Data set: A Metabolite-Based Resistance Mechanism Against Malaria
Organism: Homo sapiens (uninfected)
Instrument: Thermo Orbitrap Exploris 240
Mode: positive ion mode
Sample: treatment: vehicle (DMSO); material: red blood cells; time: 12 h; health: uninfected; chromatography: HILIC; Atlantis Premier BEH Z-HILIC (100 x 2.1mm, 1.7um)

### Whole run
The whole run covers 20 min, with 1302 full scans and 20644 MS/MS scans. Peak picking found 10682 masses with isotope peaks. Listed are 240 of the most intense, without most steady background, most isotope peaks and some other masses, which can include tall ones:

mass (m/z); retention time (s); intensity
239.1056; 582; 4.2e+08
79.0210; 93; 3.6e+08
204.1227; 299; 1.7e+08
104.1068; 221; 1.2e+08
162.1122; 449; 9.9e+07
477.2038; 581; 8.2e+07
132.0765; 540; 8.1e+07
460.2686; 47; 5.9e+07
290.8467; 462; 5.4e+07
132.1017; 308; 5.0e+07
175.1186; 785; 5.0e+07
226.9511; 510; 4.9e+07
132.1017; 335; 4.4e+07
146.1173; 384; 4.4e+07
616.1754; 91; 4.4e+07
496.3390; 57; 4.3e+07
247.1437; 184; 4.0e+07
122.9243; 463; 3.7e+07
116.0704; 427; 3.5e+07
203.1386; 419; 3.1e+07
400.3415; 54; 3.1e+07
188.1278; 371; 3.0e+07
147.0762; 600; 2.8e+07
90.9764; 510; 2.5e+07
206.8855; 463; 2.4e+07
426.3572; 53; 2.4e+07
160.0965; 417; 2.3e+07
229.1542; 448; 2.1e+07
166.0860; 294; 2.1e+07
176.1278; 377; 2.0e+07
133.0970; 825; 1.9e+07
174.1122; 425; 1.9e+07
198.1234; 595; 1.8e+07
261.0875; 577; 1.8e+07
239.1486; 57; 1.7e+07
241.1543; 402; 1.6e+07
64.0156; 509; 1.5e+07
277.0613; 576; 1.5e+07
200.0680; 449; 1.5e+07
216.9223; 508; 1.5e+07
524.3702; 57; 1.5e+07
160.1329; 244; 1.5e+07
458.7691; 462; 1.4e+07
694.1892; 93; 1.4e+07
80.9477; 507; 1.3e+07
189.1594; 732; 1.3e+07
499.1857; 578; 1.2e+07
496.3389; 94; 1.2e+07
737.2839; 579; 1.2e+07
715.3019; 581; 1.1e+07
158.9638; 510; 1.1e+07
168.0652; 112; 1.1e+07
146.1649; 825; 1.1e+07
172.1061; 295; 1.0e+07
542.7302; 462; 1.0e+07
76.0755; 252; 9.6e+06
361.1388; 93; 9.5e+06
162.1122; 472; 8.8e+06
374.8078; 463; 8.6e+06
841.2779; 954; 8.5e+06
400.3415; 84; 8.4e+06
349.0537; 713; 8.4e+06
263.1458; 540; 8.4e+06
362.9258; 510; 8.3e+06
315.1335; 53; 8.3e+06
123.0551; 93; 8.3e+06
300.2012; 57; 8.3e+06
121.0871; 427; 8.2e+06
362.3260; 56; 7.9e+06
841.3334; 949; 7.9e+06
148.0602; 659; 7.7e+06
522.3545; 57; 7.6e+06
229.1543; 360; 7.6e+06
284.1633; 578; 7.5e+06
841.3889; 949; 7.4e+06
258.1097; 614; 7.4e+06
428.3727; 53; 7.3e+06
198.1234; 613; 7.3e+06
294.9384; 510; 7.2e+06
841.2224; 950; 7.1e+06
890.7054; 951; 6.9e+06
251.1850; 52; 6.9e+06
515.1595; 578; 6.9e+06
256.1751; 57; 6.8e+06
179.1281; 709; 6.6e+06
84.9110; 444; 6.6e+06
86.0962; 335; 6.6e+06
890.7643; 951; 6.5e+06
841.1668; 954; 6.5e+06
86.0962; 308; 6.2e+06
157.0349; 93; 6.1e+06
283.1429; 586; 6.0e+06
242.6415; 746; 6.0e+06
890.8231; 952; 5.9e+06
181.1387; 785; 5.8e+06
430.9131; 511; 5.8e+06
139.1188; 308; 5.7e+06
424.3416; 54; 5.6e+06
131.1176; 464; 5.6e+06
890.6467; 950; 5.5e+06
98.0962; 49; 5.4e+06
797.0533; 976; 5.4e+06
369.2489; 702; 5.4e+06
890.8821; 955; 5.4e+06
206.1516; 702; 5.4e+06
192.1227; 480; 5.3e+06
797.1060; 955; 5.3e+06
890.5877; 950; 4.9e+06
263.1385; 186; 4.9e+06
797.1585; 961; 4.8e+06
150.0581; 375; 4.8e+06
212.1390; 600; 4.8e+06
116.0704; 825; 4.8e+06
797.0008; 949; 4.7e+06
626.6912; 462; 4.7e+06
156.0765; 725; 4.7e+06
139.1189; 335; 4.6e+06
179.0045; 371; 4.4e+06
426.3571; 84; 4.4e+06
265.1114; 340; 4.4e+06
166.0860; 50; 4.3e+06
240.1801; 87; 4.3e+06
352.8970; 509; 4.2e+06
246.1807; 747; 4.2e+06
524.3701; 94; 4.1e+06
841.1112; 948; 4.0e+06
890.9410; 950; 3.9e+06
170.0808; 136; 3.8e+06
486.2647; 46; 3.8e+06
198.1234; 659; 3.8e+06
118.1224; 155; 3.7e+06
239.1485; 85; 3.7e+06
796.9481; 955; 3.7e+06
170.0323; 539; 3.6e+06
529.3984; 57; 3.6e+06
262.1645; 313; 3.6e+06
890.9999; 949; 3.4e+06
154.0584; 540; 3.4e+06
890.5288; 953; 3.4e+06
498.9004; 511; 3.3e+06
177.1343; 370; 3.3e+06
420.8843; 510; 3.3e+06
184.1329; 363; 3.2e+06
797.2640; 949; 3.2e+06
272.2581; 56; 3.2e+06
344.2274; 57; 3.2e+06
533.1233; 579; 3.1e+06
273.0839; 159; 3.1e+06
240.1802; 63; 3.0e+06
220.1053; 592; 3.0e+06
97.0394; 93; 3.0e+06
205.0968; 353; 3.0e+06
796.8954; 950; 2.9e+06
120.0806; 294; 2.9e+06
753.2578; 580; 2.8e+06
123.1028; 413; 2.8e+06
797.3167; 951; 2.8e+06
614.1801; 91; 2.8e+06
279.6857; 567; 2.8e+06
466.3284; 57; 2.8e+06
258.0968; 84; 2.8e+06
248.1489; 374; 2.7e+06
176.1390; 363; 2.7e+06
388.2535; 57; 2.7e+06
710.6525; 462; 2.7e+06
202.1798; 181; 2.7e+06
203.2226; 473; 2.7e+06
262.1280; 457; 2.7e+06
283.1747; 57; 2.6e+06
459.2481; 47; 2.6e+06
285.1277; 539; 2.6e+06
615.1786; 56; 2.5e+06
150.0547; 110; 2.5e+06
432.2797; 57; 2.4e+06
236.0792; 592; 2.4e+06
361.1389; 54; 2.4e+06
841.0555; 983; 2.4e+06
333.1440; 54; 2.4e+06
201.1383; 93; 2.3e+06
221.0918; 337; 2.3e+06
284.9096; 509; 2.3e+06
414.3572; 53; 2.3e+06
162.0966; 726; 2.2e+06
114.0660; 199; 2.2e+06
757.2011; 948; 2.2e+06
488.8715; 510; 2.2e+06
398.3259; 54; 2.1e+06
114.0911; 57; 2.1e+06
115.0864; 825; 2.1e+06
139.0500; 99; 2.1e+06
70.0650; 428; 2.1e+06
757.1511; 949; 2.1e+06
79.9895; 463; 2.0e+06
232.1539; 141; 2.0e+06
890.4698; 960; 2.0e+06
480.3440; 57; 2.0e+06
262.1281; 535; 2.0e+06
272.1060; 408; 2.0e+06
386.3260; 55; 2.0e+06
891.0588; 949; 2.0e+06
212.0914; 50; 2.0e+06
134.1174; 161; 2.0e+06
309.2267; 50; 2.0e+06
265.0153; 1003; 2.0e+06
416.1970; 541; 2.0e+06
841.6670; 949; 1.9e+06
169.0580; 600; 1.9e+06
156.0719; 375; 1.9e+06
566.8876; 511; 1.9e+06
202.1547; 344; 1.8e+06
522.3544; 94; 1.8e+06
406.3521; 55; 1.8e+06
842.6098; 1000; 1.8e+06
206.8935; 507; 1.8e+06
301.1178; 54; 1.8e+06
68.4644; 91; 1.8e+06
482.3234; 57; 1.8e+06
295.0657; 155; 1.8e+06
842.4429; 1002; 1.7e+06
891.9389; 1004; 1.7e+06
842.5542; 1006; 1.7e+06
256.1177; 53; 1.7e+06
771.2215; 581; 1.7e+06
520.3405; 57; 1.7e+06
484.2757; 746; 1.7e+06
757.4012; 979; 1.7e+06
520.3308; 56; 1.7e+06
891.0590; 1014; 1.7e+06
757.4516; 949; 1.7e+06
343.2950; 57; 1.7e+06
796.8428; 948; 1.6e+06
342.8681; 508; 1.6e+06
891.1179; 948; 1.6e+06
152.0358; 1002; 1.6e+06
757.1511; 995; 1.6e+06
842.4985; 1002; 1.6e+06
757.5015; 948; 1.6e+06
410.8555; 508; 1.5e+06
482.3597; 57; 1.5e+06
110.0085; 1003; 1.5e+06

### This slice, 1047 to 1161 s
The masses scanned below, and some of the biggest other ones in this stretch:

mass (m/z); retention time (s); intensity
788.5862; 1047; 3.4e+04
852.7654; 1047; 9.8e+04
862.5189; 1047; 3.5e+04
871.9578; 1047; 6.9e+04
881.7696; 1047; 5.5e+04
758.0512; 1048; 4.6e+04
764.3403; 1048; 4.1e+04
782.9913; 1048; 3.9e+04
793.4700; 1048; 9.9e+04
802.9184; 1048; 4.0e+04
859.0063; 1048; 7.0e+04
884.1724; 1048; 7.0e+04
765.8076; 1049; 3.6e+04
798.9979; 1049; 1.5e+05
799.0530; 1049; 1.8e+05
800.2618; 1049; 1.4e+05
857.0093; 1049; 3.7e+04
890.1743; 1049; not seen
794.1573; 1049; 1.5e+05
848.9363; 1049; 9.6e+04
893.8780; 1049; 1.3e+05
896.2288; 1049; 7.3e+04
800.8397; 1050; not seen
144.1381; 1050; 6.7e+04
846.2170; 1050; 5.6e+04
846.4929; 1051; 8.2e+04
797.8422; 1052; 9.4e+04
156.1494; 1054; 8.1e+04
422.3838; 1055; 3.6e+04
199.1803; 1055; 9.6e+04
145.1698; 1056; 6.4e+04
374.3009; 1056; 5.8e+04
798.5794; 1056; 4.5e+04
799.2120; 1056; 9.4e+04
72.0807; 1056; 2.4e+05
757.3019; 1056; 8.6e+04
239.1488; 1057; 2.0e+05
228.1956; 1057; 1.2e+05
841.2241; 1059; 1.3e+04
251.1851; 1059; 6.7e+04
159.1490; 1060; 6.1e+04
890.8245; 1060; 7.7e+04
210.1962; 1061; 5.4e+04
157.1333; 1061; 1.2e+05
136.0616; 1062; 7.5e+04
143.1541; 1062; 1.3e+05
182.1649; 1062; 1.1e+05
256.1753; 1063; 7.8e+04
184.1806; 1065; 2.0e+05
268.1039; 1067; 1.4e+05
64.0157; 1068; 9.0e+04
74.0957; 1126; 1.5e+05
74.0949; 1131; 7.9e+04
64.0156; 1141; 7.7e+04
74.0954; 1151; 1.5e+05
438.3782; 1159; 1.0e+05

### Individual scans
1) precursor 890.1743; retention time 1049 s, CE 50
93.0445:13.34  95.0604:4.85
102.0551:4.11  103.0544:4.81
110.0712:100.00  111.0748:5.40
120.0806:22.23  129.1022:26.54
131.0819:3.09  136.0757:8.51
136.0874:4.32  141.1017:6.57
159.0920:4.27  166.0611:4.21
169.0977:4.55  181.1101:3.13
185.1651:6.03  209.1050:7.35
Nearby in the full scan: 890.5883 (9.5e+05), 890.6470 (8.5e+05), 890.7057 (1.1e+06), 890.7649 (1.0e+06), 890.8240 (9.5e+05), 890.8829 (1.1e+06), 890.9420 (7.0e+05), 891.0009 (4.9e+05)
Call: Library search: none. Formula: undetermined. By mass alone: 141.1017 C7H13N2O+, 136.0757 C8H10NO+, 129.1022 C6H13N2O+, 120.0806 C8H10N+, 110.0712 C5H8N3+, 93.0445 C5H5N2+.

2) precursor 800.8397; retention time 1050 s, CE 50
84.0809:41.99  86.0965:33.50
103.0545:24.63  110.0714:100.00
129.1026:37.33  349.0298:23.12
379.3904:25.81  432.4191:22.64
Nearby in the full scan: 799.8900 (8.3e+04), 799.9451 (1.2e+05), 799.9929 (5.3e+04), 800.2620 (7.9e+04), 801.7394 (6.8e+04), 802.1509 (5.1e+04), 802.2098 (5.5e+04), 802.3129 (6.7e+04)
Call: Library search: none. Formula: undetermined. By mass alone: 110.0714 C5H8N3+, 103.0545 C8H7+, 86.0965 C5H12N+, 84.0809 C5H10N+.

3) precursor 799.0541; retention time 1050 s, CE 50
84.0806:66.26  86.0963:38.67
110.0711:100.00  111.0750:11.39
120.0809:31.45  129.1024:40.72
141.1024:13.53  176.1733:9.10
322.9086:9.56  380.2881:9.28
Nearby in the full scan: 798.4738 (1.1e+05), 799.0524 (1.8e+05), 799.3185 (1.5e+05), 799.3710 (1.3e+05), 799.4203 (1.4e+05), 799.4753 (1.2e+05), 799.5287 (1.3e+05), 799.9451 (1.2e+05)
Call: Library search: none. Formula: undetermined. By mass alone: 141.1024 C7H13N2O+, 129.1024 C6H13N2O+, 120.0809 C8H10N+, 110.0711 C5H8N3+, 86.0963 C5H12N+, 84.0806 C5H10N+. The spectrum may be mixed.

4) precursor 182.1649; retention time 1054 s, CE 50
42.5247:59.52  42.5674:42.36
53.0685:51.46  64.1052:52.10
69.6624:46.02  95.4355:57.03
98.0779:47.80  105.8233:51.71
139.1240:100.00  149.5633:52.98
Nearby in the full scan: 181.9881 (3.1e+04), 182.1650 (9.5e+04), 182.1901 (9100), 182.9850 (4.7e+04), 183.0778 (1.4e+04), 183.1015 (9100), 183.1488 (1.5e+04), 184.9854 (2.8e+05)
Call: Ion formula C10H20N3+; adduct and structure open. This scan alone may not settle the call. Some main peaks are unassigned, so the spectrum may be mixed.

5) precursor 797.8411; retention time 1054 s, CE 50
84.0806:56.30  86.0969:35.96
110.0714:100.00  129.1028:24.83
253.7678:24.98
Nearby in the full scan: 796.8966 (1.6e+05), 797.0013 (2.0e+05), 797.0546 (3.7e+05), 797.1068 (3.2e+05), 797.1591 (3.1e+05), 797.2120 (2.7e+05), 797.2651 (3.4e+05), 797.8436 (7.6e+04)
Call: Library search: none. Formula: undetermined. By mass alone: 110.0714 C5H8N3+, 84.0806 C5H10N+. The spectrum may be mixed.

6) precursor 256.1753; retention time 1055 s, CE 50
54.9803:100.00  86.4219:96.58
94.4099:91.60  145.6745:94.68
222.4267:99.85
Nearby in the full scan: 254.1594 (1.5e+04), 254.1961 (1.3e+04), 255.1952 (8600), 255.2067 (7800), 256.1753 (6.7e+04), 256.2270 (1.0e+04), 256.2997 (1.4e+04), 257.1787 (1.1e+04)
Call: Best ion formula, uncertain: C10H26NO6+. Another ion of the same compound would help confirm this. Some main peaks are unassigned, so the spectrum may be mixed.

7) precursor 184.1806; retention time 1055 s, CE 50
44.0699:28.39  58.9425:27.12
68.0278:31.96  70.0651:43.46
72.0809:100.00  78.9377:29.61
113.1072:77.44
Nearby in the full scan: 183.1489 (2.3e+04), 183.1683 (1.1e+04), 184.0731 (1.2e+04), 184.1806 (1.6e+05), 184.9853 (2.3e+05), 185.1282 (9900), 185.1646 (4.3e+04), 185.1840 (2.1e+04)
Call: Best ion formula, uncertain: C10H22N3+.
Structure candidates for C10H21N3 [M+H]+, most likely first:
  CN(C)CCN(C)C1C=CNCC1 (in silico) 0.14
  not listed 0.86
Peak formulas, by exact mass:
  113.1072 C6H13N2+ (C4H9N lost)
  72.0809 C4H10N+ (C6H12N2 lost)
  70.0651 C4H8N+ (C6H14N2 lost)

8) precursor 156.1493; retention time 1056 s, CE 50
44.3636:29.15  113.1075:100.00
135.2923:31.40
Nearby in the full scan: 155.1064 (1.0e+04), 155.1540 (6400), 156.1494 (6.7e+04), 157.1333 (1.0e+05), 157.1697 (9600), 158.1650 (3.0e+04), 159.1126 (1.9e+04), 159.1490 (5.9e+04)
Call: Ion C8H18N3+, likely [M+H]+ of C8H17N3; structure open. This scan alone may not settle the call.
Peak formulas, by exact mass:
  113.1075 C6H13N2+ (C2H5N lost)

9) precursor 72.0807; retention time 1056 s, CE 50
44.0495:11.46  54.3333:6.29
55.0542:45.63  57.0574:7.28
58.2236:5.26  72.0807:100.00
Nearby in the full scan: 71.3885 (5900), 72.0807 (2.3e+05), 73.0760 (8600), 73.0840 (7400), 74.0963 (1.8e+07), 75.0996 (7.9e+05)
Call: Ion C4H10N+, likely [M+H]+ of C4H9N; structure open.
Structure candidates, most likely first:
  Pyrrolidine, C1CCNC1 as [M+H]+ 0.12
  1-amino-2-methylpropan-2-ol, CC(C)(O)CN as [M+H-H2O]+ 0.05
  not listed 0.83
Peak formulas, by exact mass:
  72.0807 C4H10N+ precursor
  55.0542 C4H7+ (NH3 lost)
  44.0495 C2H6N+ (C2H4 lost)

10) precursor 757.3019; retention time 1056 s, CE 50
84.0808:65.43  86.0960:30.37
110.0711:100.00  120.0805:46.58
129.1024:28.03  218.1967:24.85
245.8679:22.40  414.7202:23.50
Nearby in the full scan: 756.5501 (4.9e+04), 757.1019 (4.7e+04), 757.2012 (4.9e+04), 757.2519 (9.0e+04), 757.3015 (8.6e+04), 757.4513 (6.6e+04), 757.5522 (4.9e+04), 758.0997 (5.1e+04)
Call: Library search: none. Formula: undetermined. By mass alone: 129.1024 C6H13N2O+, 120.0805 C8H10N+, 110.0711 C5H8N3+, 86.0960 C5H12N+, 84.0808 C5H10N+. The spectrum may be mixed.

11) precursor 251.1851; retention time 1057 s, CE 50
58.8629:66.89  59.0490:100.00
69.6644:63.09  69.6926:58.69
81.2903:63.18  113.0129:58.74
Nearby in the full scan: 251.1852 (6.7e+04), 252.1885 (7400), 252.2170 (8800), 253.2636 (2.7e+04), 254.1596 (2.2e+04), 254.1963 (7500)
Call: Best ion formula, uncertain: C12H27O5+. This scan alone may not settle the call. Some main peaks are unassigned, so the spectrum may be mixed.

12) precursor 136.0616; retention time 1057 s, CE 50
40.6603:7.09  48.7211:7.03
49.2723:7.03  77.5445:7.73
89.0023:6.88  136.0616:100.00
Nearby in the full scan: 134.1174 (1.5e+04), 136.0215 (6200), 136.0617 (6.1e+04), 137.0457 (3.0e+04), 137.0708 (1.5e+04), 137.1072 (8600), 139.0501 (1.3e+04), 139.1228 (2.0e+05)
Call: Ion formula C5H6N5+; adduct and structure open. This scan alone may not settle the call.

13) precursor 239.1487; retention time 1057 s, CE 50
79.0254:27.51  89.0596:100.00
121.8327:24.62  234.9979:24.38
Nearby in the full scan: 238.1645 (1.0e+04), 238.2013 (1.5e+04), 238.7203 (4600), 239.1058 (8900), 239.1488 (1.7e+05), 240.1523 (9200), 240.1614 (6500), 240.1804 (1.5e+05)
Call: [M+H]+ of C10H22O6; best candidate, uncertain: pentaethylene glycol, OCCOCCOCCOCCOCCO.
Structure candidates for C10H22O6 [M+H]+, most likely first:
  pentaethylene glycol, OCCOCCOCCOCCOCCO 0.51
  not listed 0.49
Peak formulas, by exact mass:
  89.0596 C4H9O2+ (C6H14O4 lost)

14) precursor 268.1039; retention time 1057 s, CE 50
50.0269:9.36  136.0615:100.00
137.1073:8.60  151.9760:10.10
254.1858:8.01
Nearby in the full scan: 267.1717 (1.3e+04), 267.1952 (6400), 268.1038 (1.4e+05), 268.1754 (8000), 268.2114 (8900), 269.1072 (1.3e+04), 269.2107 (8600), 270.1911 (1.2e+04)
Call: Best ion formula, uncertain: C10H14N5O4+.
Structure candidates for C10H13N5O4 [M+H]+, most likely first:
  2-(hydroxymethyl)-5-(2-imino-1H-purin-9-yl)oxolane-3,4-diol, N=c1nc2c(c[nH]1)ncn2C1OC(CO)C(O)C1O 0.15
  not listed 0.85
Peak formulas, by exact mass:
  137.1073 C8H13N2+ (C2HN3O4 lost)
  136.0615 C5H6N5+ (C5H8O4 lost)

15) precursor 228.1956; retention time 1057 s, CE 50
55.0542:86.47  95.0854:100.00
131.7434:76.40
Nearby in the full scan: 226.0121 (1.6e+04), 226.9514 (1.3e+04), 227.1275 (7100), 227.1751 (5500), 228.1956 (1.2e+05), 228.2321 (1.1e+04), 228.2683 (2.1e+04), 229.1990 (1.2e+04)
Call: Ion formula C13H26NO2+; adduct and structure open. This scan alone may not settle the call.
Peak formulas, by exact mass:
  95.0854 C7H11+ (C6H15NO2 lost)
  55.0542 C4H7+ (C9H19NO2 lost)

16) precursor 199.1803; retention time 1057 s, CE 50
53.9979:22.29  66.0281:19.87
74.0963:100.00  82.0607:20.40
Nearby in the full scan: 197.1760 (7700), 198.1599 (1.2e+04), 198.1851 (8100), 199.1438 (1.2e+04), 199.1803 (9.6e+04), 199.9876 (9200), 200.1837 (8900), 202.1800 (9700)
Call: Best ion formula, uncertain: C11H23N2O+.
Structure candidates for C11H22N2O [M+H]+, most likely first:
  1-butyl-3-cyclohexylurea, CCCCNC(=O)NC1CCCCC1 0.15
  not listed 0.85
Peak formulas, by exact mass:
  74.0963 C4H12N+ (C7H11NO lost)
  53.9979 C2NO+

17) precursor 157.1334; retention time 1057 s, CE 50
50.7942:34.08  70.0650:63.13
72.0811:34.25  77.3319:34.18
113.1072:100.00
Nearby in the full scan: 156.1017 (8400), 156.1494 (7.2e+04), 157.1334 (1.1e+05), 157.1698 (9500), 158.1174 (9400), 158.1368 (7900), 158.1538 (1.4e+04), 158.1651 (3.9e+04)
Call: Ion C8H17N2O+, likely [M+H]+ of C8H16N2O; structure open.
Peak formulas, by exact mass:
  113.1072 C6H13N2+ (C2H4O lost)
  72.0811 C4H10N+ (C4H7NO lost)
  70.0650 C4H8N+ (C4H9NO lost)

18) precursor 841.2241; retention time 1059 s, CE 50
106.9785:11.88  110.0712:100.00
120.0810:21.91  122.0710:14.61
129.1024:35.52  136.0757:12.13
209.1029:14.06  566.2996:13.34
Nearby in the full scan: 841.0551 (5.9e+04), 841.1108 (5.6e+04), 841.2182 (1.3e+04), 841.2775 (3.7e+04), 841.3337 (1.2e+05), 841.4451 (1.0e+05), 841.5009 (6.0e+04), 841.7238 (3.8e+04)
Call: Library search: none. Formula: undetermined. By mass alone: 136.0757 C8H10NO+, 129.1024 C6H13N2O+, 122.0710 C6H8N3+, 120.0810 C8H10N+, 110.0712 C5H8N3+. The spectrum may be mixed.

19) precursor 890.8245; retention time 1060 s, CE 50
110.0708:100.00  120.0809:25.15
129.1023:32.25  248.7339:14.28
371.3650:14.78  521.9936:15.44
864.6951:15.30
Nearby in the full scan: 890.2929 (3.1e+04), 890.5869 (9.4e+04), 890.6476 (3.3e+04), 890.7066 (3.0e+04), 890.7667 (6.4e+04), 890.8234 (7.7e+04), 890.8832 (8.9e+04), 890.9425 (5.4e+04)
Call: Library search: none. Formula: undetermined. By mass alone: 129.1023 C6H13N2O+, 120.0809 C8H10N+, 110.0708 C5H8N3+. The spectrum may be mixed.

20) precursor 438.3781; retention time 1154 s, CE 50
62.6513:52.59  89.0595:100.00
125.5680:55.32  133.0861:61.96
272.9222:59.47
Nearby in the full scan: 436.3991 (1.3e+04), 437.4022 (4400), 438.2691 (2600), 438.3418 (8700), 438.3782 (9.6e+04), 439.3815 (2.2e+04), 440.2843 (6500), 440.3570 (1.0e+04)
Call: Best ion formula, uncertain: C23H52NO6+. Some main peaks are unassigned, so the spectrum may be mixed.

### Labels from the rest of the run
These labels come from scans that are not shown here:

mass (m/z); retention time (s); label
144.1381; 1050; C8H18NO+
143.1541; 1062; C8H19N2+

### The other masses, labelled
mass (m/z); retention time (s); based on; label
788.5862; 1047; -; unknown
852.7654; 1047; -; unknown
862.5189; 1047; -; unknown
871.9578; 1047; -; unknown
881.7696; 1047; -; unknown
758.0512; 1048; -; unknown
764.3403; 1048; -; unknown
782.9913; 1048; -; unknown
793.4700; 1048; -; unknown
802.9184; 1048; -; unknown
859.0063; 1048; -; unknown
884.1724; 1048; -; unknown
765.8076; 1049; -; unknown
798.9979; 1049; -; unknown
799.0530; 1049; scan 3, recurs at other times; unknown (perhaps background, or a peak's tail)
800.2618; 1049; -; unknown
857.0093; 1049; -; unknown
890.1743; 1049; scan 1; unknown
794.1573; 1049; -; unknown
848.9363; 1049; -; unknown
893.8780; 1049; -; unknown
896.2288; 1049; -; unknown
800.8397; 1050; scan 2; unknown
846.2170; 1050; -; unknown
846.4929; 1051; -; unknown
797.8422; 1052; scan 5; unknown
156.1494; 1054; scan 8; probably C8H17N3 [M+H]+
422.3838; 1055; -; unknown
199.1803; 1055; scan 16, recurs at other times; tentatively C11H23N2O+ (perhaps background, or a peak's tail)
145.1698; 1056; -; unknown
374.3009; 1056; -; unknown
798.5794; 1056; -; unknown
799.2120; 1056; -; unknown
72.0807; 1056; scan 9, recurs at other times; probably C4H9N [M+H]+ (perhaps background, or a peak's tail)
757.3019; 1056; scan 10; unknown
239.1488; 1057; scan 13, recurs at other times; tentatively pentaethylene glycol, C10H22O6 [M+H]+, usually a lab contaminant (perhaps background, or a peak's tail)
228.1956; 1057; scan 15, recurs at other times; probably C13H26NO2+ (perhaps background, or a peak's tail)
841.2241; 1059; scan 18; unknown
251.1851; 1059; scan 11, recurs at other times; tentatively C12H27O5+ (the spectrum may be mixed) (perhaps background, or a peak's tail)
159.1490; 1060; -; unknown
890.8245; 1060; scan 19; unknown
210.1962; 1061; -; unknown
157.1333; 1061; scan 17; probably C8H16N2O [M+H]+
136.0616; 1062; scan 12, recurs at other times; probably C5H6N5+ (perhaps background, or a peak's tail)
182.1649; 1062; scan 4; probably C10H20N3+ (the spectrum may be mixed)
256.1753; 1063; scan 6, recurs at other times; tentatively C10H26NO6+ (the spectrum may be mixed) (perhaps background, or a peak's tail)
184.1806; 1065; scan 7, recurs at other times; tentatively C10H22N3+ (perhaps background, or a peak's tail)
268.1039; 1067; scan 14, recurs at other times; tentatively C10H14N5O4+ (perhaps background, or a peak's tail)
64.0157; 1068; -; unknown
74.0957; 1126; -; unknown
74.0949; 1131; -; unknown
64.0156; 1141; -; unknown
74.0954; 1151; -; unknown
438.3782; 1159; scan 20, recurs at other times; tentatively C23H52NO6+ (the spectrum may be mixed) (perhaps background, or a peak's tail)